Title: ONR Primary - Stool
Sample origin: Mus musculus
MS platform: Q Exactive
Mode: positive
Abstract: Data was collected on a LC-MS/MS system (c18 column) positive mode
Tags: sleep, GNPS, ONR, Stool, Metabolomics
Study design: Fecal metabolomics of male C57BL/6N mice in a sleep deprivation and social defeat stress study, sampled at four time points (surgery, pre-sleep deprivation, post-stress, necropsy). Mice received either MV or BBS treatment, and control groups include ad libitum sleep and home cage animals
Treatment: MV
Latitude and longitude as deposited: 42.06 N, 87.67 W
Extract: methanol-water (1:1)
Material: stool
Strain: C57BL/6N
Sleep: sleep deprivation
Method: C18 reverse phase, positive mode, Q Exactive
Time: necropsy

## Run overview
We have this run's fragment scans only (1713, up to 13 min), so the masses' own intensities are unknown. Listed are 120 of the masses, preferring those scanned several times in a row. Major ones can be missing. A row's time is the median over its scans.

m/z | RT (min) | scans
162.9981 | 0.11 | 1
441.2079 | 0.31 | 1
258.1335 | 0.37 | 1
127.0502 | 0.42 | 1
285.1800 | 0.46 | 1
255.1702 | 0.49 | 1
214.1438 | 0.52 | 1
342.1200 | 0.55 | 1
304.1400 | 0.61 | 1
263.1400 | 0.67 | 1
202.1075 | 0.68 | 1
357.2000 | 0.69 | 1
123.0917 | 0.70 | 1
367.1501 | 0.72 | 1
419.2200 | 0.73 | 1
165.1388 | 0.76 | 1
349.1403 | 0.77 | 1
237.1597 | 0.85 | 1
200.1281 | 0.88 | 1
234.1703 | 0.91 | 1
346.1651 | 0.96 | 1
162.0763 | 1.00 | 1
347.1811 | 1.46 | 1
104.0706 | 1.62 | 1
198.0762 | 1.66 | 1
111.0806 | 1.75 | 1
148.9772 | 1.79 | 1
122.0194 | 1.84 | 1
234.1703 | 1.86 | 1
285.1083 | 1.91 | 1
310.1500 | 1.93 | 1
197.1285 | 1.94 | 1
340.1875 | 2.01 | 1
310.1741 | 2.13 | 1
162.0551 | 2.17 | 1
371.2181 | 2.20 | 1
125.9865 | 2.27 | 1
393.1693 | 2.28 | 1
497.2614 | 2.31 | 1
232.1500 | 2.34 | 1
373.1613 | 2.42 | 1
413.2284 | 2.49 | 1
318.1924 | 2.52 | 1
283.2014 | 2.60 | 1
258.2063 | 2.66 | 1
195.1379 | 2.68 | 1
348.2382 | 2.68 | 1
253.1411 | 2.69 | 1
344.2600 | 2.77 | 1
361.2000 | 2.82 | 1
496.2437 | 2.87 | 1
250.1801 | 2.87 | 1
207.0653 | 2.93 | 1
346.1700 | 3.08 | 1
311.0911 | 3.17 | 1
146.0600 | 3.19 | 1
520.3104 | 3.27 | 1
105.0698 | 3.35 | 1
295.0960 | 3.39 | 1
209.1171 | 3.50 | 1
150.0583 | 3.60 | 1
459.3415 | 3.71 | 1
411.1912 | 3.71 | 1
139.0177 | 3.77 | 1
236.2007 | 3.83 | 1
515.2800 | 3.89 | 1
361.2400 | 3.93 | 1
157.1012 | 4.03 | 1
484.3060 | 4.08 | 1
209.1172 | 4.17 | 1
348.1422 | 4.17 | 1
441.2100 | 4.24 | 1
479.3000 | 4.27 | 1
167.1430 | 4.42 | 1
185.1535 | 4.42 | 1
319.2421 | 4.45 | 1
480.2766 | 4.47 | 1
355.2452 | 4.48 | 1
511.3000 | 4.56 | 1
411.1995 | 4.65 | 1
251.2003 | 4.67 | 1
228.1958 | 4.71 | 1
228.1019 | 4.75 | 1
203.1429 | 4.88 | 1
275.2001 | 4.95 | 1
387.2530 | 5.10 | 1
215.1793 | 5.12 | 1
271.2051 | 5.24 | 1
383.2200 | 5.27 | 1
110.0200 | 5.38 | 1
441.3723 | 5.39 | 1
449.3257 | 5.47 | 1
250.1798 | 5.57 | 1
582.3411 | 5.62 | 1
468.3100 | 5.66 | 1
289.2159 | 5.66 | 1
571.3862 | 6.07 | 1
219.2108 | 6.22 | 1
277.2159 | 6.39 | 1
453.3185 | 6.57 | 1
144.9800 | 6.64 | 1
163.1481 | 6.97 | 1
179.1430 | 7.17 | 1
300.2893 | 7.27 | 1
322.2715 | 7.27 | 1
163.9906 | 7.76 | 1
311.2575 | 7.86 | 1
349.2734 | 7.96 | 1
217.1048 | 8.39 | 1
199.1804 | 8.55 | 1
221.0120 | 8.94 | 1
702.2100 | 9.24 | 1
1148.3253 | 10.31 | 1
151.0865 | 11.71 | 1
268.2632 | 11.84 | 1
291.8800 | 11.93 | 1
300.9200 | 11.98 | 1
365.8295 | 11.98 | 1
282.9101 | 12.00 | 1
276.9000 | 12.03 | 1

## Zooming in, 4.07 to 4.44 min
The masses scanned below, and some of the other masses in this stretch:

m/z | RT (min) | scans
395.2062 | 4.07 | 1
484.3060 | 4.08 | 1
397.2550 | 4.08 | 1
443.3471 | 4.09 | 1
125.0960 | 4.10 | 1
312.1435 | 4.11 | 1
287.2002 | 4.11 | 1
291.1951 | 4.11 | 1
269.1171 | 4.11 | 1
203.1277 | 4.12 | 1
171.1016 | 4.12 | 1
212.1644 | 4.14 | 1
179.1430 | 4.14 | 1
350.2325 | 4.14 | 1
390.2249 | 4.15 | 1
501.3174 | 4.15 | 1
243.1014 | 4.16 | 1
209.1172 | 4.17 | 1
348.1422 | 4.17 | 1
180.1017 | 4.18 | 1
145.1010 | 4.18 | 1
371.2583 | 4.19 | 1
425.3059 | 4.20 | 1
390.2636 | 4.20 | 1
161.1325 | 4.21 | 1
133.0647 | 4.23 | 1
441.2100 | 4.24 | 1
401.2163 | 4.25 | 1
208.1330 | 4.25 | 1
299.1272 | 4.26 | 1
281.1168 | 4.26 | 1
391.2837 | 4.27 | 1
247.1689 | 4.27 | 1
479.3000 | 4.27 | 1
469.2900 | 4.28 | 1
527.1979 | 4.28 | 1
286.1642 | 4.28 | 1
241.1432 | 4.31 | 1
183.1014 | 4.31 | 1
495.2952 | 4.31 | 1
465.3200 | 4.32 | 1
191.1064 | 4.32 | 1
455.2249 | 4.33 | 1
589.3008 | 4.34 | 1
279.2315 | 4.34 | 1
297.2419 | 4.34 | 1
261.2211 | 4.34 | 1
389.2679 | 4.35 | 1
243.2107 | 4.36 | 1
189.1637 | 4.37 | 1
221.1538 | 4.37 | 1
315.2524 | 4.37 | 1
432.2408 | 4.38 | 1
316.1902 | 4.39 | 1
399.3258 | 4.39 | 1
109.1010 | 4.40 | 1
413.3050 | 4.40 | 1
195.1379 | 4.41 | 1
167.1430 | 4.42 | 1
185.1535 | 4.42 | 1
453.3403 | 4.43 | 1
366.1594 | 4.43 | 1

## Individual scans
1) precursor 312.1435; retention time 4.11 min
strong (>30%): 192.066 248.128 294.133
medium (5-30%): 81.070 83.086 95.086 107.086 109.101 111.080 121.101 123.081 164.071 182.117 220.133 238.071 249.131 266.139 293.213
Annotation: C15H22NO6+; most likely C15H21NO6 as [M+H]+. No structure assigned. Class: Carboxylic acids and derivatives.
Candidates for C15H21NO6 [M+H]+, with the chance of each:
  Isodomoic acid B, CC(=CCC=C(C)C1CNC(C(=O)O)C1CC(=O)O)C(=O)O: 0.21
  CCCCCC1=C(C)C(=O)N(C(CCC(=O)O)C(=O)O)C1=O (in silico): 0.14
  other: 0.65
Annotated peaks:
  m/z 81.070 C6H9+
  m/z 83.086 C6H11+
  m/z 95.086 C7H11+
  m/z 107.086 C8H11+
  m/z 109.101 C8H13+
  m/z 111.080 C7H11O+
  m/z 121.101 C9H13+ loss of C6H9NO6
  m/z 123.081 C8H11O+ loss of C7H11NO5
  m/z 164.071 C9H10NO2+ loss of C6H12O4
  m/z 182.117 C10H16NO2+ loss of C5H6O4
  m/z 192.066 C10H10NO3+ loss of C5H12O3
  m/z 220.133 C13H18NO2+ loss of C2H4O4
  m/z 238.071 C11H12NO5+ loss of C4H10O
  m/z 248.128 C14H18NO3+ loss of CH2O2 + H2O
  m/z 266.139 C14H20NO4+ loss of CH2O2
  m/z 294.133 C15H20NO5+ loss of H2O

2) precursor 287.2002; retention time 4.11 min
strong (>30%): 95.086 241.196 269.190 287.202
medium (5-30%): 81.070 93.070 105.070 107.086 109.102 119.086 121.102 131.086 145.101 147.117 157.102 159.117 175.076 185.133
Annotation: The ion is C19H27O2+.
Annotated peaks:
  m/z 81.070 C6H9+
  m/z 93.070 C7H9+ loss of C12H18O2
  m/z 95.086 C7H11+ loss of C12H16O2
  m/z 105.070 C8H9+ loss of C11H18O2
  m/z 107.086 C8H11+ loss of C11H16O2
  m/z 109.102 C8H13+ loss of C11H14O2
  m/z 119.086 C9H11+ loss of C10H16O2
  m/z 121.102 C9H13+ loss of C10H14O2
  m/z 131.086 C10H11+ loss of C9H16O2
  m/z 145.101 C11H13+ loss of C8H14O2
  m/z 147.117 C11H15+ loss of C8H12O2
  m/z 157.102 C12H13+ loss of C7H14O2
  m/z 159.117 C12H15+ loss of C7H12O2
  m/z 175.076 C11H11O2+ loss of C8H16
  m/z 185.133 C14H17+ loss of C5H10O2
  m/z 241.196 C18H25+ loss of CH2O2
  m/z 269.190 C19H25O+ loss of H2O
  m/z 287.202 precursor

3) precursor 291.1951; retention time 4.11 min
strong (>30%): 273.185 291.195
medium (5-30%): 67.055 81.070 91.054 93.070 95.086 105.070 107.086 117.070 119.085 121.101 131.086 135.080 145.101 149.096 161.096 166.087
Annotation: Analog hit: FA 18:2;O3 | [M+H-2H2O]+ | delta -2.0157 | -H2. That gives C18H27O3+. The formula is firmer than the structure.
Annotated peaks:
  m/z 67.055 C5H7+
  m/z 81.070 C6H9+
  m/z 91.054 C7H7+
  m/z 93.070 C7H9+ loss of C11H18O3
  m/z 95.086 C7H11+ loss of C11H16O3
  m/z 105.070 C8H9+ loss of C10H18O3
  m/z 107.086 C8H11+ loss of C10H16O3
  m/z 117.070 C9H9+ loss of C9H18O3
  m/z 119.085 C9H11+ loss of C9H16O3
  m/z 121.101 C9H13+ loss of C9H14O3
  m/z 131.086 C10H11+ loss of C8H16O3
  m/z 135.080 C9H11O+ loss of C9H16O2
  m/z 145.101 C11H13+ loss of C7H14O3
  m/z 149.096 C10H13O+ loss of C8H14O2
  m/z 161.096 C11H13O+ loss of C7H14O2
  m/z 273.185 C18H25O2+ loss of H2O
  m/z 291.195 precursor

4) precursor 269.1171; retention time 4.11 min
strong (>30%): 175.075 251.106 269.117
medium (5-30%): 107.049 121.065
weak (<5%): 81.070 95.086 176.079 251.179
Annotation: The ion is C17H17O3+.
Annotated peaks:
  m/z 81.070 C6H9+ loss of C11H8O3
  m/z 95.086 C7H11+ loss of C10H6O3
  m/z 107.049 C7H7O+ loss of C10H10O2
  m/z 121.065 C8H9O+ loss of C9H8O2
  m/z 175.075 C11H11O2+ loss of C6H6O
  m/z 251.106 C17H15O2+ loss of H2O
  m/z 269.117 precursor

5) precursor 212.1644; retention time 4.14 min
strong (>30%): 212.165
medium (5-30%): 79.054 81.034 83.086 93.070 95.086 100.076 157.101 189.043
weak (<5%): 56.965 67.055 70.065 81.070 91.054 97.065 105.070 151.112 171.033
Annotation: The ion is C12H22NO2+.
Annotated peaks:
  m/z 67.055 C5H7+ loss of C7H15NO2
  m/z 79.054 C6H7+ loss of C6H15NO2
  m/z 81.034 C5H5O+ loss of C7H17NO
  m/z 81.070 C6H9+ loss of C6H13NO2
  m/z 83.086 C6H11+ loss of C6H11NO2
  m/z 91.054 C7H7+
  m/z 93.070 C7H9+ loss of C5H13NO2
  m/z 95.086 C7H11+ loss of C5H11NO2
  m/z 97.065 C6H9O+ loss of C6H13NO
  m/z 105.070 C8H9+
  m/z 151.112 C10H15O+ loss of C2H7NO
  m/z 212.165 precursor

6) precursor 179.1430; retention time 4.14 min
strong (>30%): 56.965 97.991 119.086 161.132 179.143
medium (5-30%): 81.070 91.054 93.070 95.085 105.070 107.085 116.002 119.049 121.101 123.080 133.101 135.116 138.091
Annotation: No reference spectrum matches. Formula: undetermined. Losses from the precursor: H2O to 161.132, C2H6O to 133.101, C4H8 to 123.080. By mass alone: 161.132 C12H17+, 135.116 C10H15+, 133.101 C10H13+, 121.101 C9H13+, 119.086 C9H11+, 107.085 C8H11+, 105.070 C8H9+, 95.085 C7H11+, 93.070 C7H9+, 91.054 C7H7+, 81.070 C6H9+. Possible markers: 91.054 (benzyl or tropylium).

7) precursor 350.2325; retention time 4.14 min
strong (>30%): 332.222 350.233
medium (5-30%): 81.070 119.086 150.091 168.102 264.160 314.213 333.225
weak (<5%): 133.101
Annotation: The ion is C20H32NO4+.
Annotated peaks:
  m/z 81.070 C6H9+
  m/z 119.086 C9H11+
  m/z 133.101 C10H13+
  m/z 150.091 C9H12NO+
  m/z 168.102 C9H14NO2+ loss of C11H18O2
  m/z 264.160 C15H22NO3+ loss of C5H10O
  m/z 332.222 C20H30NO3+ loss of H2O
  m/z 350.233 precursor

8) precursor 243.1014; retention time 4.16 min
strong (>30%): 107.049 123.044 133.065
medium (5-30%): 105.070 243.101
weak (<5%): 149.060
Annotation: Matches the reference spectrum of Equol. Formula C15H14O3, ion [M+H]+, structure Oc1ccc(C2COc3cc(O)ccc3C2)cc1. (Phenylpropanoids and polyketides > Isoflavonoids).
Annotated peaks:
  m/z 105.070 C8H9+ loss of C7H6O3
  m/z 107.049 C7H7O+ hydroxybenzyl
  m/z 123.044 C7H7O2+ loss of C8H8O
  m/z 133.065 C9H9O+ loss of C6H6O2
  m/z 149.060 C9H9O2+ (*C1COc2cc(O)ccc2C1)
  m/z 243.101 precursor

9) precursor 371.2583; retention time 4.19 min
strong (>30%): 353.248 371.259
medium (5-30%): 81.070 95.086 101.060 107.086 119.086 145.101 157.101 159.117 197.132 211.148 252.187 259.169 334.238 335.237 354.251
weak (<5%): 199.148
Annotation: The ion is C24H35O3+. Class: Steroids and steroid derivatives.
Annotated peaks:
  m/z 81.070 C6H9+
  m/z 95.086 C7H11+
  m/z 101.060 C5H9O2+
  m/z 107.086 C8H11+
  m/z 119.086 C9H11+
  m/z 145.101 C11H13+
  m/z 157.101 C12H13+
  m/z 159.117 C12H15+
  m/z 197.132 C15H17+ loss of C9H18O3
  m/z 199.148 C15H19+ loss of C9H16O3
  m/z 211.148 C16H19+ loss of C8H16O3
  m/z 252.187 C19H24+•
  m/z 259.169 C17H23O2+ loss of C7H12O
  m/z 335.237 C24H31O+ loss of 2 H2O
  m/z 353.248 C24H33O2+ loss of H2O
  m/z 371.259 precursor

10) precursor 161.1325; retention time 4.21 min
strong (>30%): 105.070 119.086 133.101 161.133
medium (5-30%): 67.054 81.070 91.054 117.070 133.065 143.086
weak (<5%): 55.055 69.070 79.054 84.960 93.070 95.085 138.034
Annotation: The ion is C12H17+.
Annotated peaks:
  m/z 55.055 C4H7+ loss of C8H10
  m/z 67.054 C5H7+ loss of C7H10
  m/z 69.070 C5H9+ loss of C7H8
  m/z 79.054 C6H7+ loss of C6H10
  m/z 81.070 C6H9+ loss of C6H8
  m/z 91.054 C7H7+ loss of C5H10
  m/z 93.070 C7H9+ loss of C5H8
  m/z 95.085 C7H11+ loss of C5H6
  m/z 105.070 C8H9+ loss of C4H8
  m/z 117.070 C9H9+ loss of C3H8
  m/z 119.086 C9H11+ loss of C3H6
  m/z 133.101 C10H13+ loss of C2H4
  m/z 161.133 precursor

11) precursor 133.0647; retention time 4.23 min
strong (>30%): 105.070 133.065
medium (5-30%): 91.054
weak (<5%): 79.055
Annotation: The ion is C9H9O+.
Annotated peaks:
  m/z 79.055 C6H7+ loss of C3H2O
  m/z 91.054 C7H7+ loss of C2H2O
  m/z 105.070 C8H9+ loss of CO
  m/z 133.065 precursor

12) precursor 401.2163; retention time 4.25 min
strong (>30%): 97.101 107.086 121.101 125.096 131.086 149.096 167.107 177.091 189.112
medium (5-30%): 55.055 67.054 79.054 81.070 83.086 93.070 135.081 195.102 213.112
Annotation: C20H33O8+; most likely C20H32O8 as [M+H]+. No structure assigned.
Annotated peaks:
  m/z 55.055 C4H7+
  m/z 67.054 C5H7+
  m/z 79.054 C6H7+
  m/z 81.070 C6H9+
  m/z 83.086 C6H11+
  m/z 93.070 C7H9+
  m/z 97.101 C7H13+
  m/z 107.086 C8H11+
  m/z 121.101 C9H13+
  m/z 125.096 C8H13O+
  m/z 131.086 C10H11+
  m/z 135.081 C9H11O+
  m/z 149.096 C10H13O+
  m/z 167.107 C10H15O2+
  m/z 177.091 C11H13O2+
  m/z 189.112 C9H17O4+
  m/z 195.102 C11H15O3+
  m/z 213.112 C11H17O4+ loss of C9H16O4

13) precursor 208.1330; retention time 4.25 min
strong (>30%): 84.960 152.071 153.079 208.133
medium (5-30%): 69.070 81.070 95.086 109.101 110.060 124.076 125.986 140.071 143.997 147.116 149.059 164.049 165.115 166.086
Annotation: The ion is C12H18NO2+.
Annotated peaks:
  m/z 69.070 C5H9+ loss of C7H9NO2
  m/z 81.070 C6H9+ loss of C6H9NO2
  m/z 95.086 C7H11+ loss of C5H7NO2
  m/z 109.101 C8H13+ loss of C4H5NO2
  m/z 110.060 C6H8NO+ loss of C6H10O
  m/z 124.076 C7H10NO+ loss of C5H8O
  m/z 140.071 C7H10NO2+ loss of C5H8
  m/z 147.116 C11H15+ loss of CH3NO2
  m/z 149.059 C9H9O2+ loss of C3H9N
  m/z 152.071 C8H10NO2+ loss of C4H8
  m/z 153.079 C8H11NO2+•
  m/z 165.115 C10H15NO+•
  m/z 166.086 C9H12NO2+ loss of C3H6
  m/z 208.133 precursor

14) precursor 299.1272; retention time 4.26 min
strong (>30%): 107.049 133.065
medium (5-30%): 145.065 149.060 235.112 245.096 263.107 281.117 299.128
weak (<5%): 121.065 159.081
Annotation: Putatively Enterolactone (C18H18O4, [M+H]+): O=C1OCC(Cc2cccc(O)c2)C1Cc1cccc(O)c1. (Furanoid lignans).
Annotated peaks:
  m/z 107.049 C7H7O+ (*Cc1cccc(O)c1)
  m/z 121.065 C8H9O+ loss of C10H10O3
  m/z 133.065 C9H9O+ loss of C9H10O3
  m/z 145.065 C10H9O+ loss of C8H10O3
  m/z 149.060 C9H9O2+ loss of C9H10O2
  m/z 159.081 C11H11O+ loss of C7H8O3
  m/z 235.112 C17H15O+ loss of CH2O2 + H2O
  m/z 245.096 C18H13O+ loss of 3 H2O
  m/z 263.107 C18H15O2+ loss of 2 H2O
  m/z 281.117 C18H17O3+ loss of H2O
  m/z 299.128 precursor

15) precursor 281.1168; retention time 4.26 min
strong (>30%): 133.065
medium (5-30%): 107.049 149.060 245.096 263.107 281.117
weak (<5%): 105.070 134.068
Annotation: Appears at about the same time as scan 14, and together they fit one molecule, C18H18O4, as [M+H]+ there and [M+H-H2O]+ here. That would make the ion C18H17O3+.
Annotated peaks:
  m/z 105.070 C8H9+ loss of C10H8O3
  m/z 107.049 C7H7O+ loss of C11H10O2
  m/z 133.065 C9H9O+ loss of C9H8O2
  m/z 149.060 C9H9O2+ loss of C9H8O
  m/z 245.096 C18H13O+ loss of 2 H2O
  m/z 263.107 C18H15O2+ loss of H2O
  m/z 281.117 precursor

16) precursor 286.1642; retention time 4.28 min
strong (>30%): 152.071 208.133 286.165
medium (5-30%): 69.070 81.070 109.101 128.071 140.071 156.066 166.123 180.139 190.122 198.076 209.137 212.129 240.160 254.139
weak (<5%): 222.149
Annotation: Best ion formula, uncertain: C14H24NO5+.
Annotated peaks:
  m/z 69.070 C5H9+
  m/z 81.070 C6H9+
  m/z 109.101 C8H13+ loss of C6H11NO5
  m/z 128.071 C6H10NO2+ loss of C8H14O3
  m/z 140.071 C7H10NO2+ loss of C7H14O3
  m/z 152.071 C8H10NO2+ loss of C6H14O3
  m/z 156.066 C7H10NO3+ loss of C7H14O2
  m/z 166.123 C10H16NO+ loss of C4H8O4
  m/z 180.139 C11H18NO+ loss of C3H6O4
  m/z 190.122 C12H16NO+
  m/z 198.076 C9H12NO4+ loss of C5H12O
  m/z 208.133 C12H18NO2+ loss of C2H6O3
  m/z 212.129 C11H18NO3+ loss of C3H6O2
  m/z 222.149 C13H20NO2+ loss of CH2O2 + H2O
  m/z 240.160 C13H22NO3+ loss of CH2O2
  m/z 254.139 C13H20NO4+ loss of CH4O
  m/z 286.165 precursor

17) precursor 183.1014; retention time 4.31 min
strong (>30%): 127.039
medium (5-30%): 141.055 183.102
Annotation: C10H15O3+; most likely C10H14O3 as [M+H]+. No structure assigned.
Annotated peaks:
  m/z 127.039 C6H7O3+ loss of C4H8
  m/z 141.055 C7H9O3+ loss of C3H6
  m/z 183.102 precursor

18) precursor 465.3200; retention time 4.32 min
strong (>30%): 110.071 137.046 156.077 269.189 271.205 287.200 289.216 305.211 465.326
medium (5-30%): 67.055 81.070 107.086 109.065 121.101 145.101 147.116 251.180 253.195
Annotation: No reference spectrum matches. Formula: undetermined. By mass alone: 156.077 C6H10N3O2+, 147.116 C11H15+, 145.101 C11H13+, 137.046 C5H5N4O+, 121.101 C9H13+, 110.071 C5H8N3+, 109.065 C7H9O+, 107.086 C8H11+, 81.070 C6H9+, 67.055 C5H7+. Possible markers: 110.071 (histidine immonium).

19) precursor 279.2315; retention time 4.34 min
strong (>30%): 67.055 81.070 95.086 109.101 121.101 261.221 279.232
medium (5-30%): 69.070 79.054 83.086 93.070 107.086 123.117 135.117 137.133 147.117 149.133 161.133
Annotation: The ion is C18H31O2+. Class: Fatty Acyls.
Annotated peaks:
  m/z 67.055 C5H7+
  m/z 69.070 C5H9+
  m/z 79.054 C6H7+
  m/z 81.070 C6H9+ loss of C12H22O2
  m/z 83.086 C6H11+ loss of C12H20O2
  m/z 93.070 C7H9+ loss of C11H22O2
  m/z 95.086 C7H11+ loss of C11H20O2
  m/z 107.086 C8H11+ loss of C10H20O2
  m/z 109.101 C8H13+ loss of C10H18O2
  m/z 121.101 C9H13+ loss of C9H18O2
  m/z 123.117 C9H15+ loss of C9H16O2
  m/z 135.117 C10H15+ loss of C8H16O2
  m/z 137.133 C10H17+ loss of C8H14O2
  m/z 147.117 C11H15+ loss of C7H16O2
  m/z 149.133 C11H17+ loss of C7H14O2
  m/z 161.133 C12H17+ loss of C6H14O2
  m/z 261.221 C18H29O+ loss of H2O
  m/z 279.232 precursor

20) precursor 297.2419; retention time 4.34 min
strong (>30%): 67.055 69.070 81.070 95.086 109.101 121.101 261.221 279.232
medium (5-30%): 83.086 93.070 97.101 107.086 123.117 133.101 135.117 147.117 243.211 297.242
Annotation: The ion is C18H33O3+.
Annotated peaks:
  m/z 67.055 C5H7+
  m/z 69.070 C5H9+
  m/z 81.070 C6H9+
  m/z 83.086 C6H11+
  m/z 93.070 C7H9+
  m/z 95.086 C7H11+
  m/z 97.101 C7H13+
  m/z 107.086 C8H11+ loss of C10H22O3
  m/z 109.101 C8H13+ loss of C10H20O3
  m/z 121.101 C9H13+ loss of C9H20O3
  m/z 123.117 C9H15+ loss of C9H18O3
  m/z 133.101 C10H13+
  m/z 135.117 C10H15+ loss of C8H18O3
  m/z 147.117 C11H15+
  m/z 243.211 C18H27+ loss of 3 H2O
  m/z 261.221 C18H29O+ loss of 2 H2O
  m/z 279.232 C18H31O2+ loss of H2O
  m/z 297.242 precursor

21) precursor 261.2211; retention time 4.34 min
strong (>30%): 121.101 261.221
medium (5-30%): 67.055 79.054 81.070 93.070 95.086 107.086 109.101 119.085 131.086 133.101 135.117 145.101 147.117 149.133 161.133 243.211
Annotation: The ion is C18H29O+.
Annotated peaks:
  m/z 67.055 C5H7+ loss of C13H22O
  m/z 79.054 C6H7+ loss of C12H22O
  m/z 81.070 C6H9+ loss of C12H20O
  m/z 93.070 C7H9+ loss of C11H20O
  m/z 95.086 C7H11+ loss of C11H18O
  m/z 107.086 C8H11+ loss of C10H18O
  m/z 109.101 C8H13+ loss of C10H16O
  m/z 119.085 C9H11+ loss of C9H18O
  m/z 121.101 C9H13+ loss of C9H16O
  m/z 131.086 C10H11+ loss of C8H18O
  m/z 133.101 C10H13+ loss of C8H16O
  m/z 135.117 C10H15+ loss of C8H14O
  m/z 145.101 C11H13+ loss of C7H16O
  m/z 147.117 C11H15+ loss of C7H14O
  m/z 149.133 C11H17+ loss of C7H12O
  m/z 161.133 C12H17+ loss of C6H12O
  m/z 243.211 C18H27+ loss of H2O
  m/z 261.221 precursor

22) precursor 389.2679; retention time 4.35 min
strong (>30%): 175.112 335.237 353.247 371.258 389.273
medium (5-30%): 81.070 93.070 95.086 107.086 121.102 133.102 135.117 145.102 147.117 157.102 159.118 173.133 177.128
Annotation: Level 4: C24H36O4 | [M+H]+.
Annotated peaks:
  m/z 81.070 C6H9+
  m/z 93.070 C7H9+
  m/z 95.086 C7H11+
  m/z 107.086 C8H11+
  m/z 121.102 C9H13+
  m/z 133.102 C10H13+
  m/z 135.117 C10H15+
  m/z 145.102 C11H13+
  m/z 147.117 C11H15+
  m/z 157.102 C12H13+
  m/z 159.118 C12H15+
  m/z 173.133 C13H17+
  m/z 175.112 C12H15O+
  m/z 177.128 C12H17O+
  m/z 335.237 C24H31O+ loss of 3 H2O
  m/z 353.247 C24H33O2+ loss of 2 H2O
  m/z 371.258 C24H35O3+ loss of H2O
  m/z 389.273 precursor

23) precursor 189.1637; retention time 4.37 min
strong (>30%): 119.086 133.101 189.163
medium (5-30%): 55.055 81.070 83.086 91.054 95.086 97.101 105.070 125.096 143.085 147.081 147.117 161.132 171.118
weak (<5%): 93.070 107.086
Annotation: The ion is C14H21+.
Annotated peaks:
  m/z 55.055 C4H7+ loss of C10H14
  m/z 81.070 C6H9+ loss of C8H12
  m/z 83.086 C6H11+ loss of C8H10
  m/z 91.054 C7H7+ loss of C7H14
  m/z 93.070 C7H9+ loss of C7H12
  m/z 95.086 C7H11+ loss of C7H10
  m/z 97.101 C7H13+ loss of C7H8
  m/z 105.070 C8H9+ loss of C6H12
  m/z 107.086 C8H11+ loss of C6H10
  m/z 119.086 C9H11+ loss of C5H10
  m/z 133.101 C10H13+ loss of C4H8
  m/z 147.117 C11H15+ loss of C3H6
  m/z 161.132 C12H17+ loss of C2H4
  m/z 189.163 precursor

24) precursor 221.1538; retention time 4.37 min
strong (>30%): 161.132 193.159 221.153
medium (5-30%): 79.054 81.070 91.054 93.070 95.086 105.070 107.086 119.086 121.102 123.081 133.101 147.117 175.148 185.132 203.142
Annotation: The ion is C14H21O2+.
Annotated peaks:
  m/z 79.054 C6H7+ loss of C8H14O2
  m/z 81.070 C6H9+ loss of C8H12O2
  m/z 91.054 C7H7+ loss of C7H14O2
  m/z 93.070 C7H9+ loss of C7H12O2
  m/z 95.086 C7H11+ loss of C7H10O2
  m/z 105.070 C8H9+ loss of C6H12O2
  m/z 107.086 C8H11+ loss of C6H10O2
  m/z 119.086 C9H11+ loss of C5H10O2
  m/z 121.102 C9H13+ loss of C5H8O2
  m/z 123.081 C8H11O+ loss of C6H10O
  m/z 133.101 C10H13+ loss of C4H8O2
  m/z 147.117 C11H15+ loss of C3H6O2
  m/z 161.132 C12H17+ loss of C2H4O2
  m/z 175.148 C13H19+ loss of CH2O2
  m/z 185.132 C14H17+ loss of 2 H2O
  m/z 193.159 C13H21O+ loss of CO
  m/z 221.153 precursor

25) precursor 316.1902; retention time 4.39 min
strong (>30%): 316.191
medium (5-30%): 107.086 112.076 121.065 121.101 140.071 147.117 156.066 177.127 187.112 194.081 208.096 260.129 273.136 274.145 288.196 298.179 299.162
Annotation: The ion is C19H26NO3+.
Candidates for C19H25NO3 [M+H]+, with the chance of each:
  CCNC=C1C(=O)C=C(C2C(C)C=CC3CCCCC32)OC1=O: 0.11
  CCNc1cc(C2C(C)C=CC3CCCCC32)oc(=O)c1C=O (in silico): 0.05
  CC=C1C(=O)C(=C(O)C2C(C)C=CC3CCCCC32)C(=O)N1C (in silico): 0.04
  other: 0.80
Annotated peaks:
  m/z 107.086 C8H11+
  m/z 112.076 C6H10NO+
  m/z 121.065 C8H9O+ loss of C11H17NO2
  m/z 121.101 C9H13+ loss of C10H13NO3
  m/z 140.071 C7H10NO2+ loss of C12H16O
  m/z 147.117 C11H15+ loss of C8H11NO3
  m/z 156.066 C7H10NO3+ loss of C12H16
  m/z 177.127 C12H17O+ loss of C7H9NO2
  m/z 187.112 C13H15O+ loss of C6H11NO2
  m/z 194.081 C10H12NO3+ loss of C9H14
  m/z 208.096 C11H14NO3+ loss of C8H12
  m/z 260.129 C15H18NO3+ loss of C4H8
  m/z 273.136 C16H19NO3+•
  m/z 274.145 C16H20NO3+ loss of C3H6
  m/z 288.196 C18H26NO2+ loss of CO
  m/z 298.179 C19H24NO2+ loss of H2O
  m/z 316.191 precursor

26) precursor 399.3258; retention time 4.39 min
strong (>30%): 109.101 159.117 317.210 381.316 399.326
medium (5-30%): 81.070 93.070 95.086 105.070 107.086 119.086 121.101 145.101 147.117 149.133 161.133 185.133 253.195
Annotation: The ion is C27H43O2+. Class: Steroids and steroid derivatives.
Annotated peaks:
  m/z 81.070 C6H9+
  m/z 93.070 C7H9+
  m/z 95.086 C7H11+
  m/z 105.070 C8H9+
  m/z 107.086 C8H11+
  m/z 109.101 C8H13+
  m/z 119.086 C9H11+
  m/z 121.101 C9H13+
  m/z 145.101 C11H13+
  m/z 147.117 C11H15+
  m/z 149.133 C11H17+
  m/z 159.117 C12H15+
  m/z 161.133 C12H17+
  m/z 185.133 C14H17+
  m/z 253.195 C19H25+ loss of C8H18O2
  m/z 381.316 C27H41O+ loss of H2O
  m/z 399.326 precursor

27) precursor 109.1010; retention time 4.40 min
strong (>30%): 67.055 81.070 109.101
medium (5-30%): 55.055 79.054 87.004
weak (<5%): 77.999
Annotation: The ion is C8H13+.
Annotated peaks:
  m/z 55.055 C4H7+ loss of C4H6
  m/z 67.055 C5H7+ loss of C3H6
  m/z 79.054 C6H7+ loss of C2H6
  m/z 81.070 C6H9+ loss of C2H4
  m/z 109.101 precursor

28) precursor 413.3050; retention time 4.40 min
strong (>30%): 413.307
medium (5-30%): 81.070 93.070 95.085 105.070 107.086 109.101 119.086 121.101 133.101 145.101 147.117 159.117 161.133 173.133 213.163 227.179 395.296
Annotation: Precursor ion composition C27H41O3+; no structure assigned.
Annotated peaks:
  m/z 81.070 C6H9+
  m/z 93.070 C7H9+
  m/z 95.085 C7H11+
  m/z 105.070 C8H9+
  m/z 107.086 C8H11+
  m/z 109.101 C8H13+
  m/z 119.086 C9H11+
  m/z 121.101 C9H13+
  m/z 133.101 C10H13+
  m/z 145.101 C11H13+
  m/z 147.117 C11H15+
  m/z 159.117 C12H15+
  m/z 161.133 C12H17+
  m/z 173.133 C13H17+
  m/z 213.163 C16H21+
  m/z 227.179 C17H23+ loss of C10H18O3
  m/z 395.296 C27H39O2+ loss of H2O
  m/z 413.307 precursor

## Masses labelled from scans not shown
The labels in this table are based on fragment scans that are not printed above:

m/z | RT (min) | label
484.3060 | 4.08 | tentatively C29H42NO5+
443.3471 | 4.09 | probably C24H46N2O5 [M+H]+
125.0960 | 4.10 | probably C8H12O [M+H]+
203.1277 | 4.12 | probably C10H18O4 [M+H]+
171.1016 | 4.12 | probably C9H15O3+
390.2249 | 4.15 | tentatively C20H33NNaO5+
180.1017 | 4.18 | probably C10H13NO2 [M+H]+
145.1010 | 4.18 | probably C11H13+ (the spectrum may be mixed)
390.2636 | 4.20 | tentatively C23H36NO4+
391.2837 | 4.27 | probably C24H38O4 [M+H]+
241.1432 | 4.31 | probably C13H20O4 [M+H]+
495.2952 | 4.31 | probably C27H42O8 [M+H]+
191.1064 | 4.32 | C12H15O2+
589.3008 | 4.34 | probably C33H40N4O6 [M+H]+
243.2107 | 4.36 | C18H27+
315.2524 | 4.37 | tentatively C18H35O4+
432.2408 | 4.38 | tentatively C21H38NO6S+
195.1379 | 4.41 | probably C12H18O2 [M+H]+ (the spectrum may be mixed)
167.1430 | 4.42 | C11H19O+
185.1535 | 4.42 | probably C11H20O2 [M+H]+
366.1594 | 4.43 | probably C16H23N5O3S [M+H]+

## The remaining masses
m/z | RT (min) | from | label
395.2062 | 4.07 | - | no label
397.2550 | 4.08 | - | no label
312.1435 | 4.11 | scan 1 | probably C15H21NO6 [M+H]+
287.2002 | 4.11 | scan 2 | C19H27O2+
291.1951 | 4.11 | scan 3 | C18H27O3+
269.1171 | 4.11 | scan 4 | C17H17O3+
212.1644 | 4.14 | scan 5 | C12H22NO2+
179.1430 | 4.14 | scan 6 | no label
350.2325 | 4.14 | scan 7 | C20H32NO4+
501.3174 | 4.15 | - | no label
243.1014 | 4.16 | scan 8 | putatively Equol, C15H14O3 [M+H]+
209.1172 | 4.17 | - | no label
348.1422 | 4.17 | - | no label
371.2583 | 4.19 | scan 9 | C24H35O3+
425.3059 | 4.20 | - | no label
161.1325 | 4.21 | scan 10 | C12H17+
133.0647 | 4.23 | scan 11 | C9H9O+
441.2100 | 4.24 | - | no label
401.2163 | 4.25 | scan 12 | probably C20H32O8 [M+H]+
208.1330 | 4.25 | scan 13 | C12H18NO2+
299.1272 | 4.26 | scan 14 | putatively Enterolactone, C18H18O4 [M+H]+
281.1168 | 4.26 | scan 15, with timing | probably [M+H-H2O]+ of the molecule that gives 299.1272 (putatively Enterolactone)
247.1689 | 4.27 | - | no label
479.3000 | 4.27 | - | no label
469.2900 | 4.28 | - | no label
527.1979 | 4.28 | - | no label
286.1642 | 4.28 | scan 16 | tentatively C14H24NO5+
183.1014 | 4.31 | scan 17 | probably C10H14O3 [M+H]+
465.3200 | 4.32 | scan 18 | no label
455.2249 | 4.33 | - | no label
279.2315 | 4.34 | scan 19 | C18H31O2+
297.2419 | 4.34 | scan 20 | C18H33O3+
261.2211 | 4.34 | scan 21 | C18H29O+
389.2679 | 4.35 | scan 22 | probably C24H36O4 [M+H]+
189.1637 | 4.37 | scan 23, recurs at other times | C14H21+ (perhaps background, or a peak's tail)
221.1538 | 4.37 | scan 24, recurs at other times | C14H21O2+ (perhaps background, or a peak's tail)
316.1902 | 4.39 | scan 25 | C19H26NO3+
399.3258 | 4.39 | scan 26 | C27H43O2+
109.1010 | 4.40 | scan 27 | C8H13+
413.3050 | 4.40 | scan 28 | C27H41O3+
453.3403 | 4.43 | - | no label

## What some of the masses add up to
- At 4.26 min, 2 masses probably come from one molecule, putatively Enterolactone (C18H18O4): 299.1272 [M+H]+ and 281.1168 [M+H-H2O]+.